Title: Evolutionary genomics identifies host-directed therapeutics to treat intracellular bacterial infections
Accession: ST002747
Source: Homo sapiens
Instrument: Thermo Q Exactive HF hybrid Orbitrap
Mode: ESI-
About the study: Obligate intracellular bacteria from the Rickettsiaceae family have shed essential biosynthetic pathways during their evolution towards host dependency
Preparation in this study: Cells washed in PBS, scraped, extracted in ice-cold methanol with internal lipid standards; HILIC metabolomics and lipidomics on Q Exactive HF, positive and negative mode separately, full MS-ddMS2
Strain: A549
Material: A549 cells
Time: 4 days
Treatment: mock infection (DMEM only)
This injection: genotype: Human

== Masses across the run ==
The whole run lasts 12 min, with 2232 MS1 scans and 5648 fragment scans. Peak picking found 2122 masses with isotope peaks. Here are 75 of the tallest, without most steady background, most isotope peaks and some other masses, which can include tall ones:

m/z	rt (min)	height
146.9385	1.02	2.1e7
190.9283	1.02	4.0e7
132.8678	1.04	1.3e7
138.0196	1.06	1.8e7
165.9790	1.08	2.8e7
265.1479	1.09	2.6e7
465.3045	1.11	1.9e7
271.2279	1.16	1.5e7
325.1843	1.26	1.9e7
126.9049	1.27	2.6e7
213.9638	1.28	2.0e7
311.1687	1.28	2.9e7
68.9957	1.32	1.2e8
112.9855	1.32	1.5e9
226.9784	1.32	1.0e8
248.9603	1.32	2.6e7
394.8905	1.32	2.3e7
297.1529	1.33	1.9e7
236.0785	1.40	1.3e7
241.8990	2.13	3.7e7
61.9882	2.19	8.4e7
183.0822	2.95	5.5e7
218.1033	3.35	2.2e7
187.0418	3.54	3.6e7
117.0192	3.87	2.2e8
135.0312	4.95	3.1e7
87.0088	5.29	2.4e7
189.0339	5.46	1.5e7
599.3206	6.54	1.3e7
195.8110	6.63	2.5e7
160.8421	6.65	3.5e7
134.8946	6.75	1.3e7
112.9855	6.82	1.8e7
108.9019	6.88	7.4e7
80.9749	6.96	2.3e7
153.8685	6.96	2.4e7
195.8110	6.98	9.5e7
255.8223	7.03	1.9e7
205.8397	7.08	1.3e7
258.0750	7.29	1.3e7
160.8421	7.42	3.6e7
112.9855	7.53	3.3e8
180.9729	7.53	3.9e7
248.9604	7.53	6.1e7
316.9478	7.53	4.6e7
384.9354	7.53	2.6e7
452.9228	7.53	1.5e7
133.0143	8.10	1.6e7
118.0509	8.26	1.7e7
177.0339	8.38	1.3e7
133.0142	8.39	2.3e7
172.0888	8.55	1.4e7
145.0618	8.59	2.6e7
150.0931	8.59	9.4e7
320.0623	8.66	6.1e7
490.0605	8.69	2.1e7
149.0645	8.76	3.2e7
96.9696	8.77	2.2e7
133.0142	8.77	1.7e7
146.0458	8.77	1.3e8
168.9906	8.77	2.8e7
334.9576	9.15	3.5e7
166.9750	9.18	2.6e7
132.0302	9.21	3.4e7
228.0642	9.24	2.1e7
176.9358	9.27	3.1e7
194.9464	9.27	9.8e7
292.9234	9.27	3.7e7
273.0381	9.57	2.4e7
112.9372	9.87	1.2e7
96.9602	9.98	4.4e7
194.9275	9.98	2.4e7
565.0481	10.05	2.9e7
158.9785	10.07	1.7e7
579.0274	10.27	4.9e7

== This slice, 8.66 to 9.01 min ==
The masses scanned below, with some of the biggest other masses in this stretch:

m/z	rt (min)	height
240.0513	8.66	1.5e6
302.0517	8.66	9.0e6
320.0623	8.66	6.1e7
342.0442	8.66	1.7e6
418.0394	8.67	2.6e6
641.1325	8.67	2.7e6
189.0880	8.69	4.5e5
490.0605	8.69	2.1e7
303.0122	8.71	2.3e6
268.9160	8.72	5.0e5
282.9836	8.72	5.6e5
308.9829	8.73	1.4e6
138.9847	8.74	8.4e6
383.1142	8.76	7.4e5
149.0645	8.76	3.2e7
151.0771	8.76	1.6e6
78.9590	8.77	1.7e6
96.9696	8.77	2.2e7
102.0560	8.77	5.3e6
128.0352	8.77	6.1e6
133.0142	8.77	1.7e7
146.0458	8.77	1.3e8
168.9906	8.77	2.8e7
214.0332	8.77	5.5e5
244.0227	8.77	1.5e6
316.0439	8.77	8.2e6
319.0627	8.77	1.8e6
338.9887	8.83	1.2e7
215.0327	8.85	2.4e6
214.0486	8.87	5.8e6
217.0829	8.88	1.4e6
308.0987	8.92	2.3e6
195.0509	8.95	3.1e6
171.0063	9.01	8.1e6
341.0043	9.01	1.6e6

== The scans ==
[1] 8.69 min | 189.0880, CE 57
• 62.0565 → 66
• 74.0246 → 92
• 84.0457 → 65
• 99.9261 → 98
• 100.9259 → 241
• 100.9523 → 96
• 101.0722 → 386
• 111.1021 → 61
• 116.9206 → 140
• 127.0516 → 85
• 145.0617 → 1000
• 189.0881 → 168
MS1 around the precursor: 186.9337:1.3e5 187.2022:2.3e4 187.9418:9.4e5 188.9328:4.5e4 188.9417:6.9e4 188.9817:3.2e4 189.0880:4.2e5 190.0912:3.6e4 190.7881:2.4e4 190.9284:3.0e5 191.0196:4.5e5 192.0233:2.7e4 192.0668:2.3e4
Tentatively alanyl-threonine, CC(N)C(=O)NC(C(=O)O)C(C)O or a related isomer (C7H14N2O4, [M-H]-). Likely class: Carboxylic acids and derivatives.
Peak assignments:
m/z 189.0881 precursor
m/z 145.0617 C5H9N2O3- (loss of C2H4O)
m/z 127.0516 C5H7N2O2- (loss of C2H6O2)
m/z 101.0722 C4H9N2O- (loss of C3H4O3)
m/z 84.0457 C4H6NO-
m/z 74.0246 C2H4NO2-

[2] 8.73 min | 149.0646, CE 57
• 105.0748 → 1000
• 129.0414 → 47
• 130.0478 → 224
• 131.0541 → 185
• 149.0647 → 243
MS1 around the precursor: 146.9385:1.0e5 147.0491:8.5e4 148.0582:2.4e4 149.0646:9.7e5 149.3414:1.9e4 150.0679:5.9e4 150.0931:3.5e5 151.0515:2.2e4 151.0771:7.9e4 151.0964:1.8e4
Mass differences fit H2O to 131.0541, CO2 to 105.0748.

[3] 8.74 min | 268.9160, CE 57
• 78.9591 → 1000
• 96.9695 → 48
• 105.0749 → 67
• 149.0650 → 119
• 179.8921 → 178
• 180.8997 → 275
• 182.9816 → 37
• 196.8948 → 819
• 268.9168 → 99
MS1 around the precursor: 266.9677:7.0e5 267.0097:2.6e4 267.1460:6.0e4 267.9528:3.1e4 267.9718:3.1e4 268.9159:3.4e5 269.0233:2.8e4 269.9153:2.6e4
Likely inorganic or metal-containing ion.

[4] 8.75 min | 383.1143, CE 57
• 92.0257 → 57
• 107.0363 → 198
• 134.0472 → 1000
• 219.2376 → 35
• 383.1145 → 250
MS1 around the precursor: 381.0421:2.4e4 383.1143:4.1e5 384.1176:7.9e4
Level 2: S-adenosylhomocysteine | C14H20N6O5S | [M-H]- | Nc1ncnc2c1ncn2C1OC(CSCCC(N)C(=O)O)C(O)C1O. (5-deoxyribonucleosides).
Peak assignments:
m/z 383.1145 precursor
m/z 134.0472 C5H4N5- deprotonated adenine
m/z 107.0363 C4H3N4-
m/z 92.0257 C4H2N3-

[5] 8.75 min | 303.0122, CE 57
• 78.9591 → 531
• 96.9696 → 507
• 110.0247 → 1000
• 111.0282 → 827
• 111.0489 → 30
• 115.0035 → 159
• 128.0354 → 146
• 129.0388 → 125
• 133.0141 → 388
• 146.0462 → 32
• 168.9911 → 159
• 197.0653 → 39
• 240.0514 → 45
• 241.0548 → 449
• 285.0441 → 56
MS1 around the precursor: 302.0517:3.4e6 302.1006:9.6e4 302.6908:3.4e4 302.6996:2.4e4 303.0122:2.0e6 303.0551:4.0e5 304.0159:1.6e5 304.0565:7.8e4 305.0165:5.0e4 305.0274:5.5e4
Best ion formula, uncertain: C7H12O11P-. Some main peaks are unassigned, so the spectrum may be mixed.

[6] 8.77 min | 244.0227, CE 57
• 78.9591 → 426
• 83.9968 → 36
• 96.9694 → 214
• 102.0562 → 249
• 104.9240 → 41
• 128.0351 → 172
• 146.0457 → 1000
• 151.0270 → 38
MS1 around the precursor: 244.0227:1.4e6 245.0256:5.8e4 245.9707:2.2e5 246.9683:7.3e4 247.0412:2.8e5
Best ion formula, uncertain: C5H11NO8P-. Likely class: Carboxylic acids and derivatives.
Peak assignments:
m/z 146.0457 C5H8NO4- (loss of H3PO4)
m/z 128.0351 C5H6NO3-
m/z 102.0562 C4H8NO2-
m/z 96.9694 H2O4P-
m/z 78.9591 O3P-

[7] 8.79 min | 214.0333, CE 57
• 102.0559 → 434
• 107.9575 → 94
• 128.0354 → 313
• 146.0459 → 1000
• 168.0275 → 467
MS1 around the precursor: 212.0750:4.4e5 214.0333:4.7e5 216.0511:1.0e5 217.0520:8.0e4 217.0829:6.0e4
The ion is C6H9NNaO6-. This ion alone may not settle the call.
Peak assignments:
m/z 168.0275 C5H7NNaO4- (loss of CH2O2)
m/z 146.0459 C5H8NO4- (loss of CHNaO2)
m/z 128.0354 C5H6NO3- (loss of CH3NaO3)
m/z 102.0559 C4H8NO2-

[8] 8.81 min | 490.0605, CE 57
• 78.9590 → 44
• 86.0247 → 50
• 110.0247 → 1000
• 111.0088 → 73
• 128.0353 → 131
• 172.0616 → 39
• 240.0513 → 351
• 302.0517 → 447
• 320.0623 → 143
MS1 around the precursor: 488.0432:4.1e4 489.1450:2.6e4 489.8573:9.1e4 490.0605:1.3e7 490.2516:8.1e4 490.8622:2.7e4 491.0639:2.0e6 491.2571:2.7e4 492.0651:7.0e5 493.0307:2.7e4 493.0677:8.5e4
Tentative formulas, best first: C14H21NO16P- 0.75. If right, neutral C14H22NO16P, [M-H]-. Assuming C14H21NO16P-: assigned ions: 320.0623 C11H14NO10-, 302.0517 C11H12NO9-, 240.0513 C10H10NO6-, 128.0353 C5H6NO3-, 111.0088 C5H3O3-, 110.0247 C5H4NO2-, 86.0247 C3H4NO2-, 78.9590 O3P-.

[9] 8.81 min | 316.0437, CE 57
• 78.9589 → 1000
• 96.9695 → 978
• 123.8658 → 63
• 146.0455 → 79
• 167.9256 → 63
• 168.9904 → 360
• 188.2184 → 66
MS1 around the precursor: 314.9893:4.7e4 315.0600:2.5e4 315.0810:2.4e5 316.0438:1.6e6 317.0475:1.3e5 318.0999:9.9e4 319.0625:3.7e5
Likely formula C8H16NO10P ([M-H]-, ion C8H15NO10P-).
Peak assignments:
m/z 168.9904 C3H6O6P-
m/z 146.0455 C5H8NO4-
m/z 96.9695 H2O4P-
m/z 78.9589 O3P-

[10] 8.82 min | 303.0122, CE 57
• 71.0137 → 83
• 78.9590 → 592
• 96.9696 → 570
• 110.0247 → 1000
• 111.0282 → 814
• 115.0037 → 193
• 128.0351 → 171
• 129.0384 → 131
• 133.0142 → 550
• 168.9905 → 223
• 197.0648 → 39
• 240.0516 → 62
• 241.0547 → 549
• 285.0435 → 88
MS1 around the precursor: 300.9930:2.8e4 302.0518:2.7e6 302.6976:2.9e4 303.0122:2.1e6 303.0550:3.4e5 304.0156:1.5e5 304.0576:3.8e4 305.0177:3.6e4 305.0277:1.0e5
Best ion formula, uncertain: C7H12O11P-. Some main peaks are unassigned, so the spectrum may be mixed.

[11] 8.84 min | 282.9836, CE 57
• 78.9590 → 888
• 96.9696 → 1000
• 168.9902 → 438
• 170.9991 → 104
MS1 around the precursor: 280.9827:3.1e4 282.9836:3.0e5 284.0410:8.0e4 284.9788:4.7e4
Likely inorganic or metal-containing ion.

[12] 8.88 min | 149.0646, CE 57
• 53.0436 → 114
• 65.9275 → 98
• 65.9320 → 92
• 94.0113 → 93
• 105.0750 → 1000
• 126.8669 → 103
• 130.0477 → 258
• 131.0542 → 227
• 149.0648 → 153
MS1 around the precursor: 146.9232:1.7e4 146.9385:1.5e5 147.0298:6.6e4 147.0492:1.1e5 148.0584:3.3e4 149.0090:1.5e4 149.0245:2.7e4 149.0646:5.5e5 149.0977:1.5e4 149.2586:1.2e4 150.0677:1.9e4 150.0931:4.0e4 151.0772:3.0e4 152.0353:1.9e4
Mass differences fit H2O to 131.0542, CO2 to 105.0750.

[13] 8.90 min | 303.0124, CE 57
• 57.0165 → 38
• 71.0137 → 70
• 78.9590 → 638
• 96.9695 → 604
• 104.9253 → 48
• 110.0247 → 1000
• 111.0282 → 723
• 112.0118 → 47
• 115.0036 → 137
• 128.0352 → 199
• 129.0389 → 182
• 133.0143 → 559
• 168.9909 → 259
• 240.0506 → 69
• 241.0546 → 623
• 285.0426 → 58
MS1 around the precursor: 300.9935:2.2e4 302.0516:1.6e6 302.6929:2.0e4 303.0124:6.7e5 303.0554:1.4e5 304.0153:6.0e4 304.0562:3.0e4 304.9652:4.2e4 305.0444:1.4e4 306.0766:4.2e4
Best ion formula, uncertain: C7H12O11P-. Some main peaks are unassigned, so the spectrum may be mixed.

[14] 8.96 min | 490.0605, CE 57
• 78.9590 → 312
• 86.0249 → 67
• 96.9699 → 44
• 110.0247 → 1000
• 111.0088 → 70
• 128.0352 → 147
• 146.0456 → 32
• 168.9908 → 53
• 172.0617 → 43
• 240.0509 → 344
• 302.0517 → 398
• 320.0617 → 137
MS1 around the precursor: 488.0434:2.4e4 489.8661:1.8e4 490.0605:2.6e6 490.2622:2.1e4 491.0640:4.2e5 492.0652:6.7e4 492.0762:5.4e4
Tentative formulas, best first: C14H21NO16P- 0.89. If right, neutral C14H22NO16P, [M-H]-. Assuming C14H21NO16P-: peaks explained: 320.0617 C11H14NO10-, 302.0517 C11H12NO9-, 240.0509 C10H10NO6-, 172.0617 C7H10NO4-, 168.9908 C3H6O6P-, 128.0352 C5H6NO3-, 111.0088 C5H3O3-, 110.0247 C5H4NO2-, 96.9699 H2O4P-, 86.0249 C3H4NO2-, 78.9590 O3P-.

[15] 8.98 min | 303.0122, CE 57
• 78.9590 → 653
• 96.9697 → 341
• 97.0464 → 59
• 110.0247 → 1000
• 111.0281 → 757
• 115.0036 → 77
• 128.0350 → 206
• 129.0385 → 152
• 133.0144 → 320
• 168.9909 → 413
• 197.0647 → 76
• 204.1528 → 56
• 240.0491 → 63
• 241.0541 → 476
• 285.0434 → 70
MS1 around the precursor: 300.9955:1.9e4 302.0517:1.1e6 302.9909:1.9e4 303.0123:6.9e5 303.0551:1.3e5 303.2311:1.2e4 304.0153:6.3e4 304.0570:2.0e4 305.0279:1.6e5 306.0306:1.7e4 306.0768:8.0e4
Best ion formula, uncertain: C7H12O11P-. Some main peaks are unassigned, so the spectrum may be mixed.

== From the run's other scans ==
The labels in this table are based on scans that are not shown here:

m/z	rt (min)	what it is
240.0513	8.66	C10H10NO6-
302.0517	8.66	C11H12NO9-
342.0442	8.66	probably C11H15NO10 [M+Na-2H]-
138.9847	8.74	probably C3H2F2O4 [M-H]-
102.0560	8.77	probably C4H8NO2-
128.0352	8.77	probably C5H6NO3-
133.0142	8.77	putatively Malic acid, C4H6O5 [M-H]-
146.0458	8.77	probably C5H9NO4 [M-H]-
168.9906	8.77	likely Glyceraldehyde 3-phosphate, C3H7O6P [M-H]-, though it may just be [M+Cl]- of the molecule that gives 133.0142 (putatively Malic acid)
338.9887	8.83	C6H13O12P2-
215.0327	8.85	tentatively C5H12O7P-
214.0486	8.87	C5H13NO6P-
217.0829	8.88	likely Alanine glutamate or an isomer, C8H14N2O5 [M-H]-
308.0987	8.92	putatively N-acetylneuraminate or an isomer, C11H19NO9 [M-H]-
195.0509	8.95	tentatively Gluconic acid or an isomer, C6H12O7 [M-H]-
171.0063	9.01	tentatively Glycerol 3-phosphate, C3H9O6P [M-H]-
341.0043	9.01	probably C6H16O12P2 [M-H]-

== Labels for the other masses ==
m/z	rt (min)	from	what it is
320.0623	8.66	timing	probably [M-H]- of the molecule that gives 342.0442 (C11H15NO10)
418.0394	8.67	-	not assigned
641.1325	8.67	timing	probably [2M-H]- of the molecule that gives 342.0442 (C11H15NO10)
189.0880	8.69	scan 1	tentatively alanyl-threonine or an isomer, C7H14N2O4 [M-H]-
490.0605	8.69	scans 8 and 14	not assigned
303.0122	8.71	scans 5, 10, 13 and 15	tentatively C7H12O11P- (the spectrum may be mixed)
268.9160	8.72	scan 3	probably an inorganic or metal-containing ion
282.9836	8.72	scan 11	probably an inorganic or metal-containing ion
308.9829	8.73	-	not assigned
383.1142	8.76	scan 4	putatively S-adenosylhomocysteine, C14H20N6O5S [M-H]-
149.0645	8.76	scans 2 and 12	not assigned
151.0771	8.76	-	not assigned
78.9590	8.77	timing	probably an in-source fragment of the molecule that gives 244.0227 (tentatively C5H11NO8P-)
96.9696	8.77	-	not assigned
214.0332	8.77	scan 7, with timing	probably [M-H+HCOONa]- of the molecule that gives 146.0458 (C5H9NO4)
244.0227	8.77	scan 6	tentatively C5H11NO8P-
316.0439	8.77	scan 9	probably C8H16NO10P [M-H]-
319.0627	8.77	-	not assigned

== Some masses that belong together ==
- At 8.66 min, 3 masses probably come from one molecule, C11H15NO10: 342.0442 [M+Na-2H]-, 320.0623 [M-H]- and 641.1325 [2M-H]-.
- At 8.77 min, 2 masses probably come from one molecule, C5H9NO4: 146.0458 [M-H]- and 214.0332 [M-H+HCOONa]-.